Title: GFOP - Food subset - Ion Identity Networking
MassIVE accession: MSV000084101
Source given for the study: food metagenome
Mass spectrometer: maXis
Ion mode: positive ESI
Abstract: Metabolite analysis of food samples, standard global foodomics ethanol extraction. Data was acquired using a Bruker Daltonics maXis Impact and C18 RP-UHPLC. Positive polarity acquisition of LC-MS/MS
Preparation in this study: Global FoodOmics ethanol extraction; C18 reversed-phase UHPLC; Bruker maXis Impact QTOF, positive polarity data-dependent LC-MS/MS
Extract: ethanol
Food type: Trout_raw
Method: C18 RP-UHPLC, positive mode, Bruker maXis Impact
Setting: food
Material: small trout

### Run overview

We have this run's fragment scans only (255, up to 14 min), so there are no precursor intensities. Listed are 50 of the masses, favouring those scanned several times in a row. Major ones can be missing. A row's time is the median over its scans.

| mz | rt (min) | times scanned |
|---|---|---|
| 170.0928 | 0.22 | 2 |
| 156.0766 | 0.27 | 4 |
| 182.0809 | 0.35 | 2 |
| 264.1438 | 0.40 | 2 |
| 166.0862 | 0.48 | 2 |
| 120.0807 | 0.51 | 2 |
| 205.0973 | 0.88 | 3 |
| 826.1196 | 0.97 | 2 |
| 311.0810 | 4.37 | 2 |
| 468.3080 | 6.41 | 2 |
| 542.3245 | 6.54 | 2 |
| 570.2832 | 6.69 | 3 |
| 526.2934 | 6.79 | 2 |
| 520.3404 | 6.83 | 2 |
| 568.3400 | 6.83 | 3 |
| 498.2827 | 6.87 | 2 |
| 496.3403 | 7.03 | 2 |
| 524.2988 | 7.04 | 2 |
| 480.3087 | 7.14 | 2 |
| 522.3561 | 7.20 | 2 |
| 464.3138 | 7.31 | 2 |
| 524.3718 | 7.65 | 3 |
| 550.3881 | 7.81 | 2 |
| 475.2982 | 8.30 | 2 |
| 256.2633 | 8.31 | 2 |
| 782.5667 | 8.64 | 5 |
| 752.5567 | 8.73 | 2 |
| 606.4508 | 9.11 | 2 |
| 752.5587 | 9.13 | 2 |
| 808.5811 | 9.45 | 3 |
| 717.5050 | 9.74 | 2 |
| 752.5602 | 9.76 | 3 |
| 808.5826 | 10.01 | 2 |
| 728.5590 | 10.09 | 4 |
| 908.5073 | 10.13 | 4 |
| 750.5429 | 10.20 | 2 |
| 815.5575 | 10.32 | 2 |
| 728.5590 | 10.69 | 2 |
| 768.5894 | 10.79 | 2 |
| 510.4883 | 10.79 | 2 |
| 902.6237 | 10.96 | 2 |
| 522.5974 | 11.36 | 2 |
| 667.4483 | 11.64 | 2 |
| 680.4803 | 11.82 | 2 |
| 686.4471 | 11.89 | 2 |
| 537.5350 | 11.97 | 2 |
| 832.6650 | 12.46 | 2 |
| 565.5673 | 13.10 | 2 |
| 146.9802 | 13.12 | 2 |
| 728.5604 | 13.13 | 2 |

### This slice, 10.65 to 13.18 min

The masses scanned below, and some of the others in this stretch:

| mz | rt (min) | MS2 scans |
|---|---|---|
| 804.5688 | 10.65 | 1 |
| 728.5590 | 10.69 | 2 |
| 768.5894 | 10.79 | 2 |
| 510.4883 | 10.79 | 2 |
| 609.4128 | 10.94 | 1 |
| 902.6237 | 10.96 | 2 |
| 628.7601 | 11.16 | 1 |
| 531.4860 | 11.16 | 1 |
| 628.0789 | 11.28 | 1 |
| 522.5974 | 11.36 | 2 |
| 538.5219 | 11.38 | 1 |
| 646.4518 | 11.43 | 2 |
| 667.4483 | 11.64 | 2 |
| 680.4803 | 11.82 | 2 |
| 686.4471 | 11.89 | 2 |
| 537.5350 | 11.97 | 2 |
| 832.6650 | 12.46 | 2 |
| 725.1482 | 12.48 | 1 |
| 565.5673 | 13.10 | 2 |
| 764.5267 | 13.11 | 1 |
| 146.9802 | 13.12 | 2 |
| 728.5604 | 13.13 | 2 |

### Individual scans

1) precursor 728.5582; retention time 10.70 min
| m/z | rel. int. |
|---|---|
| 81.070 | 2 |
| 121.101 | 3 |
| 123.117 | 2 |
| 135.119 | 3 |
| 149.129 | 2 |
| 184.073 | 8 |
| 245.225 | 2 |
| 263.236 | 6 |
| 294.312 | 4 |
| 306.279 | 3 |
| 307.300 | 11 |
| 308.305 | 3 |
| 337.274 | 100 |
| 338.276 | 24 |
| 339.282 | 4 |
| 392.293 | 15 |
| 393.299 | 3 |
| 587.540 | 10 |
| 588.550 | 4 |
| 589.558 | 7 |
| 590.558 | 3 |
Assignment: Composition C41H79NO7P+; not identified further. (p = 1.00). Class: Glycerophospholipids.
Annotated peaks:
263.236 C18H31O+
307.300 C21H39O+
337.274 C21H37O3+
587.540 C39H71O3+

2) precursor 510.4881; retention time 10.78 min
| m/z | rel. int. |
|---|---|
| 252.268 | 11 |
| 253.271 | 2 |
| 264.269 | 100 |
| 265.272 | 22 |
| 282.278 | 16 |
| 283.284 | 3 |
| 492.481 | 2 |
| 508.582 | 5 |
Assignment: [M+H]+ of Cer 18:1;O2/14:0, C32H63NO3 (rule-based lipid annotation).
Annotated peaks:
252.268 C17H34N+
264.269 C18H34N+
282.278 C18H36NO+

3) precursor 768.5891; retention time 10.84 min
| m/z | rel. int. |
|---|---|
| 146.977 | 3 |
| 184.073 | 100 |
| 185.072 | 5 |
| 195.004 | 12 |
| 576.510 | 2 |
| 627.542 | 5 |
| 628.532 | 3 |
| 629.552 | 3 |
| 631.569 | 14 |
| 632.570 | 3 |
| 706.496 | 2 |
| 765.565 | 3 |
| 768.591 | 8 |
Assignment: Ion formula probably C44H83NO7P+. Another ion of the same compound would help confirm this. (p = 0.65)

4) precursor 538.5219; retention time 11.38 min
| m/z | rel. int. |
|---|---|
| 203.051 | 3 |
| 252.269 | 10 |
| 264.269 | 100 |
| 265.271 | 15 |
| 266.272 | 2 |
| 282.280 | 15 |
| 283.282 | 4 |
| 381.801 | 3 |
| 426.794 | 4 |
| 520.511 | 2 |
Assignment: Cer 18:1;O2/16:0, C34H67NO3, [M+H]+; ceramide by its class-specific fragments.
Annotated peaks:
252.269 C17H34N+
264.269 C18H34N+
282.280 C18H36NO+

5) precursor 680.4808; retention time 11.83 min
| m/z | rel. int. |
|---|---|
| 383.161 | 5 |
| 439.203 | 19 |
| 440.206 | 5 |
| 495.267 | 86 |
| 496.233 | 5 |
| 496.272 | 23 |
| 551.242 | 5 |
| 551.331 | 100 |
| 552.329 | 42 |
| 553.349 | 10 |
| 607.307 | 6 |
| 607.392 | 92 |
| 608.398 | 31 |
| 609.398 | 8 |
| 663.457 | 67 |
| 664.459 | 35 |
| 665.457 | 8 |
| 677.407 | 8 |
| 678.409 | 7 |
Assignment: Likely Tris(2,4-di-tert-butylphenyl)phosphate, CC(C)(C)c1ccc(OP(=O)(Oc2ccc(C(C)(C)C)cc2C(C)(C)C)Oc2ccc(C(C)(C)C)cc2C(C)(C)C)c(C(C)(C)C)c1 (C42H63O4P, [M+NH4]+). (p = 0.83). Class: Organic phosphoric acids and derivatives.
Possible structures for C42H63O4P [M+NH4]+ (probability):
Tris(2,4-di-tert-butylphenyl)phosphate, CC(C)(C)c1ccc(OP(=O)(Oc2ccc(C(C)(C)C)cc2C(C)(C)C)Oc2ccc(C(C)(C)C)cc2C(C)(C)C)c(C(C)(C)C)c1, p=83%
none of these, p=17%
Annotated peaks:
439.203 C26H32O4P+
495.267 C30H40O4P+
551.331 C34H48O4P+
607.392 C38H56O4P+
664.459 C42H65O4P+•

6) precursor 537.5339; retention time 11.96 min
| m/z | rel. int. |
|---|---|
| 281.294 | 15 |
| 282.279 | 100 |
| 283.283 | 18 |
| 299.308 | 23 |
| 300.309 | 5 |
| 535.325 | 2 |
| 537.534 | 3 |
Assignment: [M+H]+ of C34H68N2O2; a weak lead is N-[2-(hexadecanoylamino)ethyl]hexadecanamide, CCCCCCCCCCCCCCCC(=O)NCCNC(=O)CCCCCCCCCCCCCCC or something close to it. This scan alone may not settle the call. (p = 0.55).
Annotated peaks:
281.294 C18H37N2+
282.279 C18H36NO+
537.534 C34H69N2O2+ precursor

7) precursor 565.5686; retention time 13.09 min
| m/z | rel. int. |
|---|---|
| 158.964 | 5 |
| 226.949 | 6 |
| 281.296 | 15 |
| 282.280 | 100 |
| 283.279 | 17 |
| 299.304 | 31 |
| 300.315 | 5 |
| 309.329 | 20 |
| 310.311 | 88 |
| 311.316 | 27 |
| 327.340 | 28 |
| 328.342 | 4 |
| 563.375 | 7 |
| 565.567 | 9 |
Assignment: Ion formula probably C36H73N2O2+. This spectrum alone may not be enough to confirm it. (p = 0.80).
Possible structures for C36H72N2O2 [M+H]+ (probability):
N-[2-(hexadecanoylamino)ethyl]octadecanamide, CCCCCCCCCCCCCCCCCC(=O)NCCNC(=O)CCCCCCCCCCCCCCC, p=11%
CCCCCCCCCCCCCCCC(=O)NCCN(CC)C(=O)CCCCCCCCCCCCCCC (in silico), p=5%
none of these, p=84%
Annotated peaks:
281.296 C18H37N2+
282.280 C18H36NO+
310.311 C20H40NO+
565.567 C36H73N2O2+ precursor

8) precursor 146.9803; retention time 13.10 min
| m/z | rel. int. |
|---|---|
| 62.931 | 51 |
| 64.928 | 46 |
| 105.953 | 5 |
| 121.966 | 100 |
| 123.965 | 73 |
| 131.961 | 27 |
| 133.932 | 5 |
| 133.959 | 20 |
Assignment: Likely inorganic or metal-containing ion. (p = 0.80)

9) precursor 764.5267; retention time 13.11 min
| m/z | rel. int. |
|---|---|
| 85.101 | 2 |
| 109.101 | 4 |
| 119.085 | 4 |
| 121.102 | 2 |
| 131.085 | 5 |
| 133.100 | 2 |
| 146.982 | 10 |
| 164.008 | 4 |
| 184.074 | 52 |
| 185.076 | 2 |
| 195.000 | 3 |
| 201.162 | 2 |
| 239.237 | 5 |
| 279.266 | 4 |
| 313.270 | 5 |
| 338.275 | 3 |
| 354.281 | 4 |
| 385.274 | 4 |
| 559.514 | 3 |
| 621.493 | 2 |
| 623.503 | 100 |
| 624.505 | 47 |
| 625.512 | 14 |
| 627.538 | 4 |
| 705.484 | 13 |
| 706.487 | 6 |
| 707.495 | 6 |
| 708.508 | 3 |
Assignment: Composition C43H75NO8P+; not identified further. (p = 0.99). Class: Glycerophospholipids.
Annotated peaks:
109.101 C8H13+
131.085 C10H11+
239.237 C16H31O+
385.274 C25H37O3+
623.503 C41H67O4+
705.484 C41H70O7P+

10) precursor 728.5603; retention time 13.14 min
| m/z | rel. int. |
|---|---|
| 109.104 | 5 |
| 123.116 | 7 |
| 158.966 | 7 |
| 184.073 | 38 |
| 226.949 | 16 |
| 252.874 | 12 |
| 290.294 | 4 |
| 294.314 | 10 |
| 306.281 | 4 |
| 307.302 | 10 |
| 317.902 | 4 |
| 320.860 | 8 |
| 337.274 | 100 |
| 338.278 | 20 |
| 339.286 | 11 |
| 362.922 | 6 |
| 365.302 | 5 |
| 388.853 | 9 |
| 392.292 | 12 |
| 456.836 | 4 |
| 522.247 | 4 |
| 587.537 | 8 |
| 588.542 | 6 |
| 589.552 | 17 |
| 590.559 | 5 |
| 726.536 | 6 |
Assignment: Ion formula probably C41H79NO7P+. This spectrum alone may not be enough to confirm it. (p = 0.76).
Annotated peaks:
123.116 C9H15+
337.274 C21H37O3+
392.292 C20H43NO4P+
587.537 C39H71O3+

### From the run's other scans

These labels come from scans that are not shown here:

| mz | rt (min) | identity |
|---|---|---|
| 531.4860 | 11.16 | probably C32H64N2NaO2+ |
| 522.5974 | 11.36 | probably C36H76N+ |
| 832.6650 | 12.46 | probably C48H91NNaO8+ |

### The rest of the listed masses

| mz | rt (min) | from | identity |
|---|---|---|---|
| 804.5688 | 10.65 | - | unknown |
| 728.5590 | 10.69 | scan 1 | C41H79NO7P+ |
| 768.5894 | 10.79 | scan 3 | tentatively C44H83NO7P+ |
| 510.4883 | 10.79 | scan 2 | Cer 18:1;O2/14:0, C32H63NO3 [M+H]+ |
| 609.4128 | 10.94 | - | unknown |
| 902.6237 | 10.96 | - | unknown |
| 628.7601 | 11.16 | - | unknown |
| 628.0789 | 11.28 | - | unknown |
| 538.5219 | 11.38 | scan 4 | Cer 18:1;O2/16:0, C34H67NO3 [M+H]+ |
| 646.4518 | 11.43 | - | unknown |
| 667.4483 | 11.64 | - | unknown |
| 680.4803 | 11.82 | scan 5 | likely Tris(2,4-di-tert-butylphenyl)phosphate, C42H63O4P [M+NH4]+, usually a lab contaminant |
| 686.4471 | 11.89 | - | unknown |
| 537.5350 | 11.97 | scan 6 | tentatively N-[2-(hexadecanoylamino)ethyl]hexadecanamide or an isomer, C34H68N2O2 [M+H]+, usually a lab contaminant |
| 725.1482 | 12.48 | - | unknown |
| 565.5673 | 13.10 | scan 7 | tentatively C36H73N2O2+ |
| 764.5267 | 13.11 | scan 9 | C43H75NO8P+ |
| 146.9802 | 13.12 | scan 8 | probably an inorganic or metal-containing ion |
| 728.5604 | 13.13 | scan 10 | tentatively C41H79NO7P+ |